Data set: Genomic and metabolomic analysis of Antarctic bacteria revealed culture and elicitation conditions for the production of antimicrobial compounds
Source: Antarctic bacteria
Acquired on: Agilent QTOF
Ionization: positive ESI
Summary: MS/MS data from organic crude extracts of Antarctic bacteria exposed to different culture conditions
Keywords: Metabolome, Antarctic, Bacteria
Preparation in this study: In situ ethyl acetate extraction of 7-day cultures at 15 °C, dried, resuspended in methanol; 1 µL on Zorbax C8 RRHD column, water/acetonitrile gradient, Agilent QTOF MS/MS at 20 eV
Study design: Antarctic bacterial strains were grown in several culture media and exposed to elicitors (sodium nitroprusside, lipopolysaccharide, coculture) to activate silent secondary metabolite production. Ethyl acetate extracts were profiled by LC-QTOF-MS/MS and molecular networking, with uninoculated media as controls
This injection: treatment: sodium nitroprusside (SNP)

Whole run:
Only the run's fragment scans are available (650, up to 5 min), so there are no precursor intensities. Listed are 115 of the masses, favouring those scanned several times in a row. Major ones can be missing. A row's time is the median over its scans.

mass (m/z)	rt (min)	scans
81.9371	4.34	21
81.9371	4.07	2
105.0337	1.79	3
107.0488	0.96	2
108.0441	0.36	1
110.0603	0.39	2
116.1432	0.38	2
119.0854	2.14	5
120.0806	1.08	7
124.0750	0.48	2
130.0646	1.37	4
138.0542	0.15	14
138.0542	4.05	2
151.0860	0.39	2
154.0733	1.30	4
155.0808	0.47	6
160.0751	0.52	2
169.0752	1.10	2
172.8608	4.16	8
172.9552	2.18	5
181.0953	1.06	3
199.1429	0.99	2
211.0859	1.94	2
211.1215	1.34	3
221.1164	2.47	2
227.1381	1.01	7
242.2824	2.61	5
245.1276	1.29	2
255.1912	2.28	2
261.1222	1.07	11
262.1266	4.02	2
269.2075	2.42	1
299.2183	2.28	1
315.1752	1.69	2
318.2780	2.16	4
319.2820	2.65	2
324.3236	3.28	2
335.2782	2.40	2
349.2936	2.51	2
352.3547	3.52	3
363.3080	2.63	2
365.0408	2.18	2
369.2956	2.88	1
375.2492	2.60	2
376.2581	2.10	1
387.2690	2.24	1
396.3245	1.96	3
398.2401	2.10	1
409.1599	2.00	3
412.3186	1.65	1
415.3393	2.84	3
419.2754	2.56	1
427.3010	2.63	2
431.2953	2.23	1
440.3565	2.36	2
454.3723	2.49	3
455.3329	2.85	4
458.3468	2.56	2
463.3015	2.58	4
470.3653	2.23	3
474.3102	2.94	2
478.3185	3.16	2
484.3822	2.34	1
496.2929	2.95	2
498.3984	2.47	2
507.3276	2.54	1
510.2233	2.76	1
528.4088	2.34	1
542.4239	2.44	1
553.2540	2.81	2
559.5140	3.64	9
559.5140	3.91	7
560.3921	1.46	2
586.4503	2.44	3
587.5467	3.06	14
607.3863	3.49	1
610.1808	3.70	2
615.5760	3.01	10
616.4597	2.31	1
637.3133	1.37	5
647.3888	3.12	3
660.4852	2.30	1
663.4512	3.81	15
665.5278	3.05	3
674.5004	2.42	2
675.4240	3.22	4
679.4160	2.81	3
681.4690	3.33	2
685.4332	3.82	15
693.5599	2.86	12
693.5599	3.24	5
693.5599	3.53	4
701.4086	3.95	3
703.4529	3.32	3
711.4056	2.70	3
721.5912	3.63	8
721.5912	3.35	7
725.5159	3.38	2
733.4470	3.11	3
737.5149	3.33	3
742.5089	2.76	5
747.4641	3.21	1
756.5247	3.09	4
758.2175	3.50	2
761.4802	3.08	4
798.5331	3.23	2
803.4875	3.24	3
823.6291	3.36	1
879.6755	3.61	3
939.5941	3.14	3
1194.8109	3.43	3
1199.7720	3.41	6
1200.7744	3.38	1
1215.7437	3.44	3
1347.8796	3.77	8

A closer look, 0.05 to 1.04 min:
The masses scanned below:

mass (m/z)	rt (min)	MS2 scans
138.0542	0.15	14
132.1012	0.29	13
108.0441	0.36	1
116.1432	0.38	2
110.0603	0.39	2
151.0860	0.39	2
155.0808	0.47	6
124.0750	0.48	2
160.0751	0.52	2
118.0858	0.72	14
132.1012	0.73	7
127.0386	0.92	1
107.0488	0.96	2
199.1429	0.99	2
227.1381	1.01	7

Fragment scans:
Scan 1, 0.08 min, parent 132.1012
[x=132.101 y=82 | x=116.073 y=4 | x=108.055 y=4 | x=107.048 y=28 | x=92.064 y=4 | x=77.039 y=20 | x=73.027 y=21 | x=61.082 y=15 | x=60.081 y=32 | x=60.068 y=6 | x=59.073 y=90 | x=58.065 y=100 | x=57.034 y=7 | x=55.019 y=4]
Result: C6H14NO2+; most likely C6H13NO2 as [M+H]+. No structure assigned. Estimated probability 0.89.
Assigned peaks: 57.034 C3H5O+ loss of C3H9NO; 58.065 C3H8N+ loss of C3H6O2; 60.081 C3H10N+ loss of C3H4O2; 73.027 C3H5O2+ loss of C3H9N; 132.101 C6H14NO2+ (precursor)
Candidates for C6H13NO2 [M+H]+, with the chance of each: 55% Beta-alanine betaine, C[N+](C)(C)CCC(=O)[O-]; 45% not listed

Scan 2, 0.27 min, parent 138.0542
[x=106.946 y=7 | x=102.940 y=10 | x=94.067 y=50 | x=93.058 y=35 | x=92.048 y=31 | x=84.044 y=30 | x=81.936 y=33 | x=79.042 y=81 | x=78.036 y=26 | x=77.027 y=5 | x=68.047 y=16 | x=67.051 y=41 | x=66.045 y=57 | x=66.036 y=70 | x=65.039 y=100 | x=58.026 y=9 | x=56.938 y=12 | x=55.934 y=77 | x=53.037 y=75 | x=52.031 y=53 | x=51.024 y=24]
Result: The ion is C7H8NO2+. Estimated probability 1.00. Class: Pyridines and derivatives.
Assigned peaks: 51.024 C4H3+ loss of C3H5NO2; 65.039 C5H5+ loss of C2H3NO2; 84.044 C4H6NO+ loss of C3H2O; 92.048 C6H6N+ loss of CH2O2

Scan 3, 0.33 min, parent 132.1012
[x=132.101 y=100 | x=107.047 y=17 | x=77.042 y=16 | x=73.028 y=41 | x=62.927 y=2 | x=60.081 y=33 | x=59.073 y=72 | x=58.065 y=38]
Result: C6H14NO2+; most likely C6H13NO2 as [M+H]+. No structure assigned. Estimated probability 0.90.
Assigned peaks: 58.065 C3H8N+ loss of C3H6O2; 60.081 C3H10N+ loss of C3H4O2; 73.028 C3H5O2+ loss of C3H9N; 132.101 C6H14NO2+ (precursor)
Candidates for C6H13NO2 [M+H]+, with the chance of each: 56% Beta-alanine betaine, C[N+](C)(C)CCC(=O)[O-]; 44% not listed

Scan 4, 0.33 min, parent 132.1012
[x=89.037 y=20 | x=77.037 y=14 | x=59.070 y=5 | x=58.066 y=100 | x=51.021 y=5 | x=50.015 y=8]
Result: The ion is C6H14NO2+. Estimated probability 1.00.
Assigned peaks: 51.021 C4H3+; 58.066 C3H8N+ loss of C3H6O2
Candidates, with the chance of each: 5% (3-hydroxy-2-oxopropyl)-trimethylazanium, C[N+](C)(C)CC(=O)CO as [M]+; 5% Alanine betaine, CC(C(=O)[O-])[N+](C)(C)C as [M]+; 3% (2-methoxy-2-oxoethyl)-trimethylazanium, COC(=O)C[N+](C)(C)C as [M]+; 87% not listed

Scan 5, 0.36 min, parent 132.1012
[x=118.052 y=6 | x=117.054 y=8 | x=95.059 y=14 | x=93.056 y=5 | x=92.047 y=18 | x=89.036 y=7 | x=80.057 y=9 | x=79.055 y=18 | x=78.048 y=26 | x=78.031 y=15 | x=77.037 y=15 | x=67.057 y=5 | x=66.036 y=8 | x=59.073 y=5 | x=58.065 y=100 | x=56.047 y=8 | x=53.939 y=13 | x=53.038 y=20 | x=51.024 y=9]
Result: C6H14NO2+; most likely C6H13NO2 as [M+H]+. No structure assigned. Estimated probability 0.91.
Assigned peaks: 51.024 C4H3+; 53.038 C4H5+; 58.065 C3H8N+ loss of C3H6O2; 79.055 C6H7+ loss of 2 H2O + NH3

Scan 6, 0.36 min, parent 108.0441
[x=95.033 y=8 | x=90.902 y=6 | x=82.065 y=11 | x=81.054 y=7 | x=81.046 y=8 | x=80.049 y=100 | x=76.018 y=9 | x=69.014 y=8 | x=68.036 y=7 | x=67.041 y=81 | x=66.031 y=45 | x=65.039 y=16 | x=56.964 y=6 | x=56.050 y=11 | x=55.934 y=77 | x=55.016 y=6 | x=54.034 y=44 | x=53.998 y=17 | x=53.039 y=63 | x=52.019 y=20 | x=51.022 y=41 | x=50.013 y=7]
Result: C6H6NO+; most likely C6H5NO as [M+H]+. No structure assigned. Estimated probability 0.84.
Assigned peaks: 51.022 C4H3+ loss of C2H3NO; 52.019 C3H2N+ loss of C3H4O; 53.039 C4H5+ loss of C2HNO; 53.998 C2NO+ loss of C4H6; 54.034 C3H4N+ loss of C3H2O; 65.039 C5H5+ loss of HNCO; 80.049 C5H6N+ loss of CO
Candidates for C6H5NO [M+H]+, with the chance of each: 5% C=C1C=CN=CC1=O (in silico); 4% 5-methylidenepyridin-2-one, C=C1C=CC(=O)N=C1; 4% 3-methylidenepyridin-4-one, C=C1C=NC=CC1=O; 87% not listed

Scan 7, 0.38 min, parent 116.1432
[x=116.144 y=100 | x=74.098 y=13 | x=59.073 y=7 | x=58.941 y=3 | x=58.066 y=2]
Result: The ion is C7H18N+. A better scan would help confirm this.

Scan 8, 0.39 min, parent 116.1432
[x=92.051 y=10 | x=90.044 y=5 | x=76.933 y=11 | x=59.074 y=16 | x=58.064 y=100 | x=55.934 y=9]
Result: C7H18N+; most likely C7H17N as [M+H]+. No structure assigned. Estimated probability 0.97. Class: Organonitrogen compounds.
Assigned peaks: 58.064 C3H8N+ loss of C4H10

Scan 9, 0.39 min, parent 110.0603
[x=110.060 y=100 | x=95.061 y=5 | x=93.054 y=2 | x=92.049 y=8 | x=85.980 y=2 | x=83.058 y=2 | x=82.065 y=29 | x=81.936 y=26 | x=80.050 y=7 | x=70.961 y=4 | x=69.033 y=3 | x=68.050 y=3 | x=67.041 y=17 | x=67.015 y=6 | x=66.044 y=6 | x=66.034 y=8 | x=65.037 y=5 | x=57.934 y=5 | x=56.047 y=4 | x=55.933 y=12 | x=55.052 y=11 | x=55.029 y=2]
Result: C6H8NO+; most likely C6H7NO as [M+H]+. No structure assigned.

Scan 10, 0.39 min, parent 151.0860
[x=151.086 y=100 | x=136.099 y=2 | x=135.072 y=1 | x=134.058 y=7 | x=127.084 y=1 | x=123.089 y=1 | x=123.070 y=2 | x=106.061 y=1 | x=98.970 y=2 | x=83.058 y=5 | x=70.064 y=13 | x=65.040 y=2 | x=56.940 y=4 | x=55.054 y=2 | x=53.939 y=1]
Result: The ion is C8H11N2O+.

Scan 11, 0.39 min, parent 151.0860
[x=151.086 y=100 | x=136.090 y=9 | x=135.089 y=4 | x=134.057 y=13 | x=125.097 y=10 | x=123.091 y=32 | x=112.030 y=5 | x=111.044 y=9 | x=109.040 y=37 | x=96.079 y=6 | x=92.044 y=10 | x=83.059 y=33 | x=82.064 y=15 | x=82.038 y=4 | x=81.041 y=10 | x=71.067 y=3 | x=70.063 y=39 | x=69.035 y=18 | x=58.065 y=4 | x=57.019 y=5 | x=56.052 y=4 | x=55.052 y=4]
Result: The ion is C8H11N2O+. Estimated probability 0.95.
Assigned peaks: 58.065 C3H8N+ loss of C5H3NO; 69.035 C4H5O+ loss of C4H6N2; 70.063 C4H8N+ loss of C4H3NO; 82.064 C5H8N+ loss of C3H3NO; 83.059 C4H7N2+ loss of C4H4O; 96.079 C6H10N+ loss of C2HNO; 109.040 C5H5N2O+ loss of C3H6; 123.091 C7H11N2+ loss of CO; 151.086 C8H11N2O+ (precursor)

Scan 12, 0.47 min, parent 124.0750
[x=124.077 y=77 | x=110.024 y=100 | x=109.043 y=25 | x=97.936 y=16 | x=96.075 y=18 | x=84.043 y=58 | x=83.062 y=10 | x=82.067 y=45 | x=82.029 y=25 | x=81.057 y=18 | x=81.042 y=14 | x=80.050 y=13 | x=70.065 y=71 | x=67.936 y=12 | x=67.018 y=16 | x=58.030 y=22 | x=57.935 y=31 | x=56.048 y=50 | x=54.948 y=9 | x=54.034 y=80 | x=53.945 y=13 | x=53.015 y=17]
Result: Losses from the precursor: C3H6 to 82.029. By mass alone: 82.029 C4H4NO+, 80.050 C5H6N+, 70.065 C4H8N+, 58.030 C2H4NO+, 56.048 C3H6N+, 54.034 C3H4N+, 53.015 C2HN2+. Often a marker: 70.065 (proline immonium); isomers are possible.

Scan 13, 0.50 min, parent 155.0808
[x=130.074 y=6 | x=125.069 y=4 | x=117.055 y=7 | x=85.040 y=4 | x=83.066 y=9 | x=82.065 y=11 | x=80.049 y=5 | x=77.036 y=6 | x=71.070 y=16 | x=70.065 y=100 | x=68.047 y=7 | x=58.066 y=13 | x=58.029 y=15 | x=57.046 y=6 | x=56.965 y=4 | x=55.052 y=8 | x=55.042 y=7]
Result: C7H11N2O2+; most likely C7H10N2O2 as [M+H]+. No structure assigned. Estimated probability 0.97. Class: Carboxylic acids and derivatives.
Assigned peaks: 57.046 C2H5N2+ loss of C5H6O2; 58.029 C2H4NO+ loss of C5H7NO; 58.066 C3H8N+ loss of C4H3NO2; 70.065 C4H8N+ loss of C3H3NO2; 80.049 C5H6N+ loss of C2H5NO2; 82.065 C5H8N+ loss of C2H3NO2
Candidates for C7H10N2O2 [M+H]+, with the chance of each: 37% Cyclo-prolylglycine, O=C1NCC(=O)N2CCCC12; 15% 3-prop-2-enylpiperazine-2,5-dione, C=CCC1NC(=O)CNC1=O; 6% 3-propan-2-ylidenepiperazine-2,5-dione, CC(C)=C1NC(=O)CNC1=O; 3% 6,7,8,8a-tetrahydro-4H-pyrrolo[1,2-a]pyrazine-1,3-dione, O=C1CN2CCCC2C(=O)N1; 39% not listed

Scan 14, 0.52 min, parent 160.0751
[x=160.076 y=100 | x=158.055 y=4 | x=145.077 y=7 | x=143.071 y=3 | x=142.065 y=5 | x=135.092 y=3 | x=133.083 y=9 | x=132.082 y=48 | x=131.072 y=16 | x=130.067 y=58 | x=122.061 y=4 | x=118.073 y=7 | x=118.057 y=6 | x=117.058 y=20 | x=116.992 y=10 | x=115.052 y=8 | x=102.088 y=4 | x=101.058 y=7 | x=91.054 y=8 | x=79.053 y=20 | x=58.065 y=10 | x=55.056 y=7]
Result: C10H10NO+; most likely C10H9NO as [M+H]+. No structure assigned.

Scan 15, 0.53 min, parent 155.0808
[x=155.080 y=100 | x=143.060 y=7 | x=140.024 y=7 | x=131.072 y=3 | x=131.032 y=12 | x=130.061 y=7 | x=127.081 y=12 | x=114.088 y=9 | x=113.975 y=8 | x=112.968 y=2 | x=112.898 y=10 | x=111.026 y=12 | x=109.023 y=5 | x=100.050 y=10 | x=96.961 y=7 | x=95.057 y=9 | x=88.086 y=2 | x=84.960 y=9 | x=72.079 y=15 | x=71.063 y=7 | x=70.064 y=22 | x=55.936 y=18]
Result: Ion formula probably C7H11N2O2+.

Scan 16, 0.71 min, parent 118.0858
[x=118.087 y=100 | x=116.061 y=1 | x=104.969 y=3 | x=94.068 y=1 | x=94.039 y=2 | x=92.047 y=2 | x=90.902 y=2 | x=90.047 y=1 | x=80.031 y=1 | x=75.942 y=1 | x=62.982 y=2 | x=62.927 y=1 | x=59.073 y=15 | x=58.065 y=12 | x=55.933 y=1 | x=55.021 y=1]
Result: The ion is C5H12NO2+. Estimated probability 0.96. Class: Carboxylic acids and derivatives.
Assigned peaks: 58.065 C3H8N+ loss of C2H4O2; 118.087 C5H12NO2+ (precursor)

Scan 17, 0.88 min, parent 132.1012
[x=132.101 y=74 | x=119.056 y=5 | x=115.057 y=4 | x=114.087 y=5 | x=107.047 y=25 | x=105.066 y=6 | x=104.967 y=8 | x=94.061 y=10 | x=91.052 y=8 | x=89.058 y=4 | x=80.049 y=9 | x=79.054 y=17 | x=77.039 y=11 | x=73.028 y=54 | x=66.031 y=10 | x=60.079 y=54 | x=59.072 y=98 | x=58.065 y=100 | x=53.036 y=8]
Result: C6H14NO2+; most likely C6H13NO2 as [M+H]+. No structure assigned. Estimated probability 0.88.
Assigned peaks: 58.065 C3H8N+ loss of C3H6O2; 60.079 C3H10N+ loss of C3H4O2; 73.028 C3H5O2+ loss of C3H9N; 79.054 C6H7+ loss of 2 H2O + NH3; 80.049 C5H6N+; 89.058 C4H9O2+ loss of C2H5N; 132.101 C6H14NO2+ (precursor)
Candidates for C6H13NO2 [M+H]+, with the chance of each: 55% Beta-alanine betaine, C[N+](C)(C)CCC(=O)[O-]; 45% not listed

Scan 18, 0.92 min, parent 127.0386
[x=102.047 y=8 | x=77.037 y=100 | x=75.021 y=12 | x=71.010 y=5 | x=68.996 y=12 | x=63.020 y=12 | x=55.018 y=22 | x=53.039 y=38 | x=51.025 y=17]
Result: Ion formula probably C6H7O3+. A better scan would help confirm this. Much of the strong signal is not assigned to this ion.

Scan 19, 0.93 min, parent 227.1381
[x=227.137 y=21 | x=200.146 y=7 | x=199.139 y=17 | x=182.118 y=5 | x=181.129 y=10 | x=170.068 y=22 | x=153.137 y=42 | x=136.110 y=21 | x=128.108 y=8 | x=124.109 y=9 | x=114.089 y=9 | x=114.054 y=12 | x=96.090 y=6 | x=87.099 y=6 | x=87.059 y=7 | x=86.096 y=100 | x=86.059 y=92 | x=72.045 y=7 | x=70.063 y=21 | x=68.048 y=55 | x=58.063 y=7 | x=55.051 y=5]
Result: Tentative: cyclo(L-Leu-L-4-Hyp) (C11H18N2O3, [M+H]+), CC(C)CC1NC(=O)C2CC(O)CN2C1=O, or a close isomer. Belongs to Organic acids and derivatives > Carboxylic acids and derivatives.
Assigned peaks: 68.048 C4H6N+; 72.045 C3H6NO+; 86.059 C4H8NO+; 86.096 C5H12N+; 114.054 C5H8NO2+; 114.089 C6H12NO+; 153.137 C9H17N2+ loss of C2H2O3; 182.118 C10H16NO2+ loss of CH3NO; 227.137 C11H19N2O3+ (precursor)

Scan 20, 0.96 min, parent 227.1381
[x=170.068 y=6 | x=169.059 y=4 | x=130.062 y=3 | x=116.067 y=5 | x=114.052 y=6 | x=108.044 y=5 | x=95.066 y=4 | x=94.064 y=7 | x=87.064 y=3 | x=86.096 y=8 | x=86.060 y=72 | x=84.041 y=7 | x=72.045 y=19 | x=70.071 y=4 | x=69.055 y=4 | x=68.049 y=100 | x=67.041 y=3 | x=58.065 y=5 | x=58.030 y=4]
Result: [M+H]+ of C11H18N2O3. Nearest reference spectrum cyclo(L-Leu-L-4-Hyp), CC(C)CC1NC(=O)C2CC(O)CN2C1=O; the fit is partial, so an isomer is as likely. (Carboxylic acids and derivatives).
Assigned peaks: 58.065 C3H8N+; 68.049 C4H6N+; 72.045 C3H6NO+; 86.060 C4H8NO+; 86.096 C5H12N+; 94.064 C6H8N+; 169.059 C7H9N2O3+ loss of C4H10

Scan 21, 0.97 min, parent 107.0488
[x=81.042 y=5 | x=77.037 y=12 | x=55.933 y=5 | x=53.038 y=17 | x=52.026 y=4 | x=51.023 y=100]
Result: The ion is C7H7O+. May be an in-source fragment. Estimated probability 1.00.
Assigned peaks: 51.023 C4H3+ loss of C3H4O; 53.038 C4H5+ loss of C3H2O; 77.037 C6H5+ loss of CH2O

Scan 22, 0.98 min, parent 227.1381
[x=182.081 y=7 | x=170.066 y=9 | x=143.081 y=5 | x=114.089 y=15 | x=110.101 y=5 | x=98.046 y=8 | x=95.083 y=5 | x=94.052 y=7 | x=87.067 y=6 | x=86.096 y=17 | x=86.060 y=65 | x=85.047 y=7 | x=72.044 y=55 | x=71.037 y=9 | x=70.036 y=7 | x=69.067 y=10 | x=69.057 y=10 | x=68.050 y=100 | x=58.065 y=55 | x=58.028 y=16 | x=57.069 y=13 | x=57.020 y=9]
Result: [M+H]+ of C11H18N2O3; a weak lead is cyclo(L-Leu-L-4-Hyp), CC(C)CC1NC(=O)C2CC(O)CN2C1=O or something close to it. Estimated probability 0.57. Class: Carboxylic acids and derivatives.
Assigned peaks: 57.069 C4H9+; 58.028 C2H4NO+; 58.065 C3H8N+; 68.050 C4H6N+; 72.044 C3H6NO+; 86.060 C4H8NO+; 86.096 C5H12N+; 143.081 C6H11N2O2+ loss of C5H8O; 182.081 C9H12NO3+ loss of C2H7N
Candidates for C11H18N2O3 [M+H]+, with the chance of each: 21% cyclo(L-Leu-L-4-Hyp), CC(C)CC1NC(=O)C2CC(O)CN2C1=O; 6% CC(C)CC1NC(=O)C2C(O)CCN2C1=O; 4% CCC(C)C1NC(=O)C2CC(O)CN2C1=O; 4% CCC(C)C1NC(=O)C2C(O)CCN2C1=O; 65% not listed

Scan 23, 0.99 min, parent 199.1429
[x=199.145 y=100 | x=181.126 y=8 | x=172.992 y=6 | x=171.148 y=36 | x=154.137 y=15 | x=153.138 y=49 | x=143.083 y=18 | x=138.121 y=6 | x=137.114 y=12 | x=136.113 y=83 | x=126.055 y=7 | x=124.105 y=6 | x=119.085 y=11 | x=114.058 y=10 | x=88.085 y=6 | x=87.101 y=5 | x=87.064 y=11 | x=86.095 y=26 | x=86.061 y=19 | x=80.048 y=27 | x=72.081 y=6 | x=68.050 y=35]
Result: Ion formula probably C10H19N2O2+. Estimated probability 0.68.
Assigned peaks: 68.050 C4H6N+; 72.081 C4H10N+; 80.048 C5H6N+; 86.061 C4H8NO+; 86.095 C5H12N+; 119.085 C9H11+; 126.055 C6H8NO2+ loss of C4H11N; 136.113 C9H14N+ loss of CH5NO2; 143.083 C6H11N2O2+ loss of C4H8; 153.138 C9H17N2+ loss of CH2O2; 171.148 C9H19N2O+ loss of CO; 199.145 C10H19N2O2+ (precursor)

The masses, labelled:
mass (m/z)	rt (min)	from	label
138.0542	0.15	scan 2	C7H8NO2+
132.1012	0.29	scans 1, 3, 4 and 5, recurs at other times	probably C6H13NO2 [M+H]+ (perhaps background, or a peak's tail)
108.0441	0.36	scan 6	probably C6H5NO [M+H]+
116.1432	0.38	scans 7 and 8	probably C7H17N [M+H]+
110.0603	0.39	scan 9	probably C6H7NO [M+H]+
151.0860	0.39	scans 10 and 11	probably C8H11N2O+
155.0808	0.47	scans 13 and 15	probably C7H10N2O2 [M+H]+
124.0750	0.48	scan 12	unassigned
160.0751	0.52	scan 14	probably C10H9NO [M+H]+
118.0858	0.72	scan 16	C5H12NO2+
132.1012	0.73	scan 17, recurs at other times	probably C6H13NO2 [M+H]+ (perhaps background, or a peak's tail)
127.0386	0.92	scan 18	tentatively C6H7O3+ (the spectrum may be mixed)
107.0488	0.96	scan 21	C7H7O+
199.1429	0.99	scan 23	tentatively C10H19N2O2+
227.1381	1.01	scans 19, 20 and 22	tentatively cyclo(L-Leu-L-4-Hyp) or an isomer, C11H18N2O3 [M+H]+